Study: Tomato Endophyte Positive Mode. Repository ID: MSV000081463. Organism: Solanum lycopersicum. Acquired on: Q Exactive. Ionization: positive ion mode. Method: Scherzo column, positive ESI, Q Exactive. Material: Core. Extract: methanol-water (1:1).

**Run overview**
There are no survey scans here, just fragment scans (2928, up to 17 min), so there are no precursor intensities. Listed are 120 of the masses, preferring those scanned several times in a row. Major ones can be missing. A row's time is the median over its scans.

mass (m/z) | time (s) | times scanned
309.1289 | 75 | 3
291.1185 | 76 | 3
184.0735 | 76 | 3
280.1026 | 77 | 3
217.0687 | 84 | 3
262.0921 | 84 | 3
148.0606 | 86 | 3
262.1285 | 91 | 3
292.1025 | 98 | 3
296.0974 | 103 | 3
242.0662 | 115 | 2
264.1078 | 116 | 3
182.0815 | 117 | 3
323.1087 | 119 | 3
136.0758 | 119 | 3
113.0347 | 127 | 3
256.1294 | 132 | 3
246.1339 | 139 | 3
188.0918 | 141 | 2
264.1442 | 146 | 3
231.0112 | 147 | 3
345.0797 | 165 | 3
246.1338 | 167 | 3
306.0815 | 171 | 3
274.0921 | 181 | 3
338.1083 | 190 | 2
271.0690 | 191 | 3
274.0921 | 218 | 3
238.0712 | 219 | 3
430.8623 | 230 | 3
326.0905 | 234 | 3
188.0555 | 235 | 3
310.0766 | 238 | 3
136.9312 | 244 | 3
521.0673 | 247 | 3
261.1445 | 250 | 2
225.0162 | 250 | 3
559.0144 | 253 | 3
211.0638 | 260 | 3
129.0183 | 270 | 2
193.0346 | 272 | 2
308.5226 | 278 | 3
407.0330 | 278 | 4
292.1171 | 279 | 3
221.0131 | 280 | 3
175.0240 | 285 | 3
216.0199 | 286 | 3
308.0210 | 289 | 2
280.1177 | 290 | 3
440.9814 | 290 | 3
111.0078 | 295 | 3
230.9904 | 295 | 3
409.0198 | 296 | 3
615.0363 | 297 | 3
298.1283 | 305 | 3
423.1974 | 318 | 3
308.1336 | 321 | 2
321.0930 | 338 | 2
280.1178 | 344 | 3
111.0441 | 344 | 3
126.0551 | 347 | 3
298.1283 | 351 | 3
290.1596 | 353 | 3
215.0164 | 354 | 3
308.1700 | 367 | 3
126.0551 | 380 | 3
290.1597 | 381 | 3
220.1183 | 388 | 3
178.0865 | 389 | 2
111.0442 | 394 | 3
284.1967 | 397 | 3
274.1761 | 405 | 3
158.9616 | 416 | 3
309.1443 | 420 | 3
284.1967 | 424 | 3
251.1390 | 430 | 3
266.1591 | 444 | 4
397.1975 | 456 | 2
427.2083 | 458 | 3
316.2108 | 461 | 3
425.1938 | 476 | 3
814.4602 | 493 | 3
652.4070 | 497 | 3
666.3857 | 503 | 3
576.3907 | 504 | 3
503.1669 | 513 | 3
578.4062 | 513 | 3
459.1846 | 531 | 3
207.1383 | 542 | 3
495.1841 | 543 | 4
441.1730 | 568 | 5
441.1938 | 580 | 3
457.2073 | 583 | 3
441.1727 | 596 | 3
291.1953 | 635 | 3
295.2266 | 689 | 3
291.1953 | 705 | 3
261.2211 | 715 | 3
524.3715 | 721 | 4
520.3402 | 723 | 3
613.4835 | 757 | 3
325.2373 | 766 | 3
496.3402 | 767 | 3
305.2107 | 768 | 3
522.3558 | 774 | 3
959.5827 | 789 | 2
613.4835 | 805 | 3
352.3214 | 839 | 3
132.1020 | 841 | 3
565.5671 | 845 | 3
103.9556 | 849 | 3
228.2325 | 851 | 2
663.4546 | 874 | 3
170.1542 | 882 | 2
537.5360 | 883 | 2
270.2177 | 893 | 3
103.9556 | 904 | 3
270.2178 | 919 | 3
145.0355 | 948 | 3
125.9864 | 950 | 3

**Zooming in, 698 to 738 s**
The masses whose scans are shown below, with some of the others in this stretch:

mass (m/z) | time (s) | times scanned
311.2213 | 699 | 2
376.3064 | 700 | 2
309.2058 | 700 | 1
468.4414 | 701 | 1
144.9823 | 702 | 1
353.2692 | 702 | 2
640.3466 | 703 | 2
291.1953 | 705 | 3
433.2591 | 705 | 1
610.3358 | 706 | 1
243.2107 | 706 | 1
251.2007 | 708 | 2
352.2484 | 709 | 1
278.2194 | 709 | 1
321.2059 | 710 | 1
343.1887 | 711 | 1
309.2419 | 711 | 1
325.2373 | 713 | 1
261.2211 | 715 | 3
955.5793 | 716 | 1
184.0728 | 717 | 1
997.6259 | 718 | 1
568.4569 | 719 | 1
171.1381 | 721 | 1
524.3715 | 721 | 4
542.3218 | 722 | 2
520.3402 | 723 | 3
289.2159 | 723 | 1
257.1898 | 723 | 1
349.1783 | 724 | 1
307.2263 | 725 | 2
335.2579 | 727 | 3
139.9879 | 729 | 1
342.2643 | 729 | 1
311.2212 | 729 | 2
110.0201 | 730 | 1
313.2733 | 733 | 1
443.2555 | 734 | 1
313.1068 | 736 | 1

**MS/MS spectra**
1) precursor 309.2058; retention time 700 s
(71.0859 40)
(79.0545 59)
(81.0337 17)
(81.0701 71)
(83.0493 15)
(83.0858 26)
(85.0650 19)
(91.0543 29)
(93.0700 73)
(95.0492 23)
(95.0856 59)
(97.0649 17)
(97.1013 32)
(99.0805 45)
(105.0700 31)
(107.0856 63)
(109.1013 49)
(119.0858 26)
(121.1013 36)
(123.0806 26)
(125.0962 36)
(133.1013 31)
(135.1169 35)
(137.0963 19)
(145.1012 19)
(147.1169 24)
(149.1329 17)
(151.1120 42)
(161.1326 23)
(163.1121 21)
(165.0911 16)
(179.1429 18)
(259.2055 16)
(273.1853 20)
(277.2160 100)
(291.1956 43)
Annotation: Assigned ions: 107.0856 C8H11+, 95.0856 C7H11+, 93.0700 C7H9+, 81.0701 C6H9+. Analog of FA 18:3;O; mass difference +13.9793, +O -H2. So [M+H]+ of C18H28O4. Suggests CH2 oxidized to a carbonyl. The formula is firmer than the structure.

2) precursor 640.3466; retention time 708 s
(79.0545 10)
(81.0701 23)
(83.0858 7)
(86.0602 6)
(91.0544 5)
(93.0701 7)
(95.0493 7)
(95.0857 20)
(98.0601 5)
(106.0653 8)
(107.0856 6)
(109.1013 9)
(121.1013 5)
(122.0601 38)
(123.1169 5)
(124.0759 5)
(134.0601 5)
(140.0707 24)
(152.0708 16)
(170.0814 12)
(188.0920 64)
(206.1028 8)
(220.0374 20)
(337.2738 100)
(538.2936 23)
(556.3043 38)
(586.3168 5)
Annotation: Ion C29H55NO12P+, likely [M+H]+ of C29H54NO12P; structure open. Estimated probability 0.93.
Candidates for C29H54NO12P [M+H]+, with the chance of each: CCCCCC=CCC=CCCCCCCCC(=O)OCC(O)COP(=O)(O)OCCNCC1(O)OCC(O)C(O)C1O: 0.39; CCCCCC=CCC=CCCCCCCCC(=O)OC(CO)COP(=O)(O)OCCNCC1(O)OCC(O)C(O)C1O: 0.27; Hexosyl LPE 18:2, CCCCCC=CCC=CCCCCCCCC(=O)OC(CO)COP(=O)(O)OCCNC1OC(CO)C(O)C(O)C1O: 0.06; not listed: 0.28

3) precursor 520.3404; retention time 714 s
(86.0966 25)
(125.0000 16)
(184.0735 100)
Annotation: [M+H]+ of LPC 18:2, C26H50NO7P (rule-based lipid annotation). Double-bond position and branching are not determined.

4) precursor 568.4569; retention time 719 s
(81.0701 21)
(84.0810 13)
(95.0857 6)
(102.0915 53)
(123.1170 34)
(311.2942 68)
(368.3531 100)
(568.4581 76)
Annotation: Ion C33H62NO6+, likely [M+H]+ of C33H61NO6; structure open. Estimated probability 0.97.
Candidates for C33H61NO6 [M+H]+, with the chance of each: CCCCCCCCCCCCCCCCCC(=O)OCCN1C(C)(C)CC(OC(=O)CCC(=O)O)CC1(C)C (in silico): 0.22; not listed: 0.78

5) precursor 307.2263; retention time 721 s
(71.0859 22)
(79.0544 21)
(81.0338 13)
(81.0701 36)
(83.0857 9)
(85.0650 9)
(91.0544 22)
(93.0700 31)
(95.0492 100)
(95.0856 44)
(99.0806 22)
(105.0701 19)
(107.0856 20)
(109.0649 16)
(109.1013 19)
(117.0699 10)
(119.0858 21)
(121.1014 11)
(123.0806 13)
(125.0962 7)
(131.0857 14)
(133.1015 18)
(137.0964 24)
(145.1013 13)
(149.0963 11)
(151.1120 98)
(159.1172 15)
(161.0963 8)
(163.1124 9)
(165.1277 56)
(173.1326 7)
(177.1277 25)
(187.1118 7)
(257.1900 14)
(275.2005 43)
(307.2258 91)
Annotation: Peaks explained: 165.1277 C11H17O+, 151.1120 C10H15O+, 95.0856 C7H11+, 95.0492 C6H7O+. Composition C19H31O3+; not identified further. Estimated probability 0.99.
Candidates for C19H30O3 [M+H]+, with the chance of each: methyl 9-(5-pentylfuran-2-yl)non-8-enoate, CCCCCc1ccc(C=CCCCCCCC(=O)OC)o1: 0.08; CCC=CCC1C(=O)C=CC1CCCCCCCC(=O)OC: 0.04; not listed: 0.88

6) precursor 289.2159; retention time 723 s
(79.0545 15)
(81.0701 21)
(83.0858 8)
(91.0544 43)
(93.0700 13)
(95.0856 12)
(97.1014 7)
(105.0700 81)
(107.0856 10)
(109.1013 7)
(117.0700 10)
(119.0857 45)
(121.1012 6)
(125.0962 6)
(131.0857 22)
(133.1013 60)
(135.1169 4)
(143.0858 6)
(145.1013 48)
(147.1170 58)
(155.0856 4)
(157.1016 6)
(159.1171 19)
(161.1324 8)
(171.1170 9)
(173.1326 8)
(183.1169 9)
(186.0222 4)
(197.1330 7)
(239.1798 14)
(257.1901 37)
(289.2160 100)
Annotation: Assigned ions: 133.1013 C10H13+, 105.0700 C8H9+. Composition C19H29O2+; not identified further. Estimated probability 1.00.

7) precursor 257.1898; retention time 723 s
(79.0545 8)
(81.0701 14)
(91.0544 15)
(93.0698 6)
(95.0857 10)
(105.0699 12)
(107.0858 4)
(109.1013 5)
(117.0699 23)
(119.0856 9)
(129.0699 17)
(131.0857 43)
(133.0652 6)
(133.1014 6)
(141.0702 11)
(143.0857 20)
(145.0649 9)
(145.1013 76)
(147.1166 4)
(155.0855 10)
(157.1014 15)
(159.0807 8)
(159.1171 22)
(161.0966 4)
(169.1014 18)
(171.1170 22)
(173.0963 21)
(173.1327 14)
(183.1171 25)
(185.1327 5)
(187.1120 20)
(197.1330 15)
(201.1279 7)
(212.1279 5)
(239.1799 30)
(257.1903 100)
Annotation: Assigned product ions: 239.1799 C18H23+, 183.1171 C14H15+, 159.1171 C12H15+, 145.1013 C11H13+, 131.0857 C10H11+, 117.0699 C9H9+. Composition C18H25O+; not identified further. Estimated probability 1.00.

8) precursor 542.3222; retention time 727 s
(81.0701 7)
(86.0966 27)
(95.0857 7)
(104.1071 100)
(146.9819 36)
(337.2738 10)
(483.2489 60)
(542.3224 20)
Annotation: This mass peaks at the same time as that of scan 3, and together they fit one molecule, C26H50NO7P, as [M+H]+ there and [M+Na]+ here. That would make the ion C26H50NNaO7P+.

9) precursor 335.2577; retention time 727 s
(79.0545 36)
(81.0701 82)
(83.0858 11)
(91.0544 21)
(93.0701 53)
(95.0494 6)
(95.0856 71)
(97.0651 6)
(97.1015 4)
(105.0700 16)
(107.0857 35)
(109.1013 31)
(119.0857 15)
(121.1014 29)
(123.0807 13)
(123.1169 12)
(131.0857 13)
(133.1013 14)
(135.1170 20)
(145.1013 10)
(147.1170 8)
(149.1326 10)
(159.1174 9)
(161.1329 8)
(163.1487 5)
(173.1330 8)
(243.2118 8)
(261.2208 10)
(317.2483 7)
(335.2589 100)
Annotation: A weak lead: MG 18:3, C21H36O4, [M+H-H2O]+. Estimated probability 0.69.

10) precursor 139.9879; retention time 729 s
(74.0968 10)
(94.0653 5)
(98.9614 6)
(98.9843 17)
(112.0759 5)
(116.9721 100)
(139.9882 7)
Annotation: Likely inorganic or metal-containing ion. Estimated probability 0.80.

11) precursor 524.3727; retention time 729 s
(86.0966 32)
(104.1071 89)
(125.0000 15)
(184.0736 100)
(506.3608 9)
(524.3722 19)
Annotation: lysophosphatidylcholine; LPC 18:0; C26H54NO7P; [M+H]+.

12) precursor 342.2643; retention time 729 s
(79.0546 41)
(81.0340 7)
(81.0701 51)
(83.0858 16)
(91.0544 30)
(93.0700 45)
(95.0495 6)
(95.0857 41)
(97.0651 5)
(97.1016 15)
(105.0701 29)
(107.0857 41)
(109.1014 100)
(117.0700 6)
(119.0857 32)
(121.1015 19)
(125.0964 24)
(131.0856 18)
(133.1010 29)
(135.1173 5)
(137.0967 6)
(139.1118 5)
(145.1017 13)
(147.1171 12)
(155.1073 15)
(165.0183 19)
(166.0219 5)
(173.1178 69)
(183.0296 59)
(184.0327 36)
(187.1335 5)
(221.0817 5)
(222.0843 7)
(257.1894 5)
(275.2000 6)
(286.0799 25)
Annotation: Fragments: 173.1178 C9H17O3+, 109.1014 C8H13+. Ion C19H36NO4+, likely [M+NH4]+ of C19H32O4; structure open. Estimated probability 0.89.

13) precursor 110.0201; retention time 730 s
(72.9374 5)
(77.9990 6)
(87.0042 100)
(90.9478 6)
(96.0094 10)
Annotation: Likely inorganic or metal-containing ion. Estimated probability 0.92.

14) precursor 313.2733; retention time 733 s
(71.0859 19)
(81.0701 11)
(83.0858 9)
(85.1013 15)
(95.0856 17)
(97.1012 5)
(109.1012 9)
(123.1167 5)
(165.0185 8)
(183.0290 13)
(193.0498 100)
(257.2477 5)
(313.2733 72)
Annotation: Assigned ions: 95.0856 C7H11+, 85.1013 C6H13+, 71.0859 C5H11+. Best ion formula, uncertain: C19H37O3+.

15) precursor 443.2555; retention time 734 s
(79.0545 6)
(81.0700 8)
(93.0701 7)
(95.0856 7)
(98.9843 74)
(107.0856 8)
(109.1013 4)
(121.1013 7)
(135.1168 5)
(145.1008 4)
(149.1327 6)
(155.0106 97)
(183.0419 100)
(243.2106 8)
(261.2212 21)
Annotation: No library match. Ranked ion formulas (unconfirmed): C23H40O6P+ 0.55. If right, neutral C23H39O6P, [M+H]+. Fragments with one fitting formula: 121.1013 C9H13+, 107.0856 C8H11+, 95.0856 C7H11+, 93.0701 C7H9+, 81.0700 C6H9+.

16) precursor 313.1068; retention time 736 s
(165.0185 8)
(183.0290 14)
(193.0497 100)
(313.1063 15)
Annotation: Ion C18H17O5+, likely [M+H]+ of C18H16O5; structure open. Estimated probability 0.72.
Candidates for C18H16O5 [M+H]+, with the chance of each: C=CCc1c(O)cc(O)c2c1OC(c1ccc(O)cc1)CC2=O: 0.08; C=CCc1c(O)cc(O)c(C(=O)C=Cc2ccc(O)cc2)c1O: 0.08; C=CCc1c(O)cc2c(c1O)C(=O)CC(c1ccc(O)cc1)O2: 0.08; not listed: 0.76

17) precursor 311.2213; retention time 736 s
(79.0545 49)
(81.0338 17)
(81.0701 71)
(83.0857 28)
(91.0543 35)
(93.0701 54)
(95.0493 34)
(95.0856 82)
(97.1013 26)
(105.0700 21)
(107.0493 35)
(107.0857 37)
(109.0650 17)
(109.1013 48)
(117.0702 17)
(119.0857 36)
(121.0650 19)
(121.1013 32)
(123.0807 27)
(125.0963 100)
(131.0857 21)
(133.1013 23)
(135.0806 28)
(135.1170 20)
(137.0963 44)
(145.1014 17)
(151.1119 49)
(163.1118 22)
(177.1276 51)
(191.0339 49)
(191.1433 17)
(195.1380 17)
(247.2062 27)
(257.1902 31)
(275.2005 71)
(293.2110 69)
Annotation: Fragment formulas: 275.2005 C18H27O2+, 125.0963 C8H13O+, 95.0856 C7H11+, 81.0701 C6H9+. Composition C18H31O4+; not identified further. Estimated probability 0.92.

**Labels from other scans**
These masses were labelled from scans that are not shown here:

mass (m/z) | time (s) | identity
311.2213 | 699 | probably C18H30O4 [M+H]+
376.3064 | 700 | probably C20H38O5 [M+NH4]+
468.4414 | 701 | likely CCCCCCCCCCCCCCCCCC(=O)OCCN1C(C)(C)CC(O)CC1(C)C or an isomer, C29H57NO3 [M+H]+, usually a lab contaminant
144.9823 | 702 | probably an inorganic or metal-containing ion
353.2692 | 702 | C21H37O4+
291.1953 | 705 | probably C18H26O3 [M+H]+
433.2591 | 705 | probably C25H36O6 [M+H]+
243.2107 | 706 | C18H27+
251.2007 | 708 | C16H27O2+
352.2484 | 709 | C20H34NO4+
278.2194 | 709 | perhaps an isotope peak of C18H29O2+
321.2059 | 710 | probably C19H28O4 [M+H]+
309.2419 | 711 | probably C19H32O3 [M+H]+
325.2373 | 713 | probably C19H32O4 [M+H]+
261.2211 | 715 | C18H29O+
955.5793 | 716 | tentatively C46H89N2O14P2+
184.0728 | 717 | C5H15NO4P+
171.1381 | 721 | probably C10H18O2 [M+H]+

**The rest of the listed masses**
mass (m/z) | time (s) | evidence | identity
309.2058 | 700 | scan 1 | probably C18H28O4 [M+H]+
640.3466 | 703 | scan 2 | probably C29H54NO12P [M+H]+
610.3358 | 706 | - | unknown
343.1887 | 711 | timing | probably [M+Na]+ of the molecule that gives 321.2059 (C19H28O4)
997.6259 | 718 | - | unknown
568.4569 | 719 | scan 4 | probably C33H61NO6 [M+H]+
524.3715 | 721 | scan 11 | LPC 18:0, C26H54NO7P [M+H]+
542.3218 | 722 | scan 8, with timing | probably [M+Na]+ of the molecule that gives 520.3402 (LPC 18:2)
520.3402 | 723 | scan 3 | LPC 18:2, C26H50NO7P [M+H]+
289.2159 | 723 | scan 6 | C19H29O2+
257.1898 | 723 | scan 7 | C18H25O+
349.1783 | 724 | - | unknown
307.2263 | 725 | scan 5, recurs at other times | C19H31O3+ (perhaps background, or a peak's tail)
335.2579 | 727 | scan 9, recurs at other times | tentatively MG 18:3, C21H36O4 [M+H-H2O]+ (perhaps background, or a peak's tail)
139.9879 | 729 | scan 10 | probably an inorganic or metal-containing ion
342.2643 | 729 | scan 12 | probably C19H32O4 [M+NH4]+
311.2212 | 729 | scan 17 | C18H31O4+
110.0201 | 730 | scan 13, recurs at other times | probably an inorganic or metal-containing ion (perhaps background, or a peak's tail)
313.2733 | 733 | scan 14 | tentatively C19H37O3+
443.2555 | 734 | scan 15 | unknown
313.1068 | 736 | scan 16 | probably C18H16O5 [M+H]+

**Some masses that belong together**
- At 710 s, 2 masses probably come from one molecule, C19H28O4: 321.2059 [M+H]+ and 343.1887 [M+Na]+.
- At 723 s, 2 masses probably come from one molecule, LPC 18:2 (C26H50NO7P): 520.3402 [M+H]+ and 542.3218 [M+Na]+.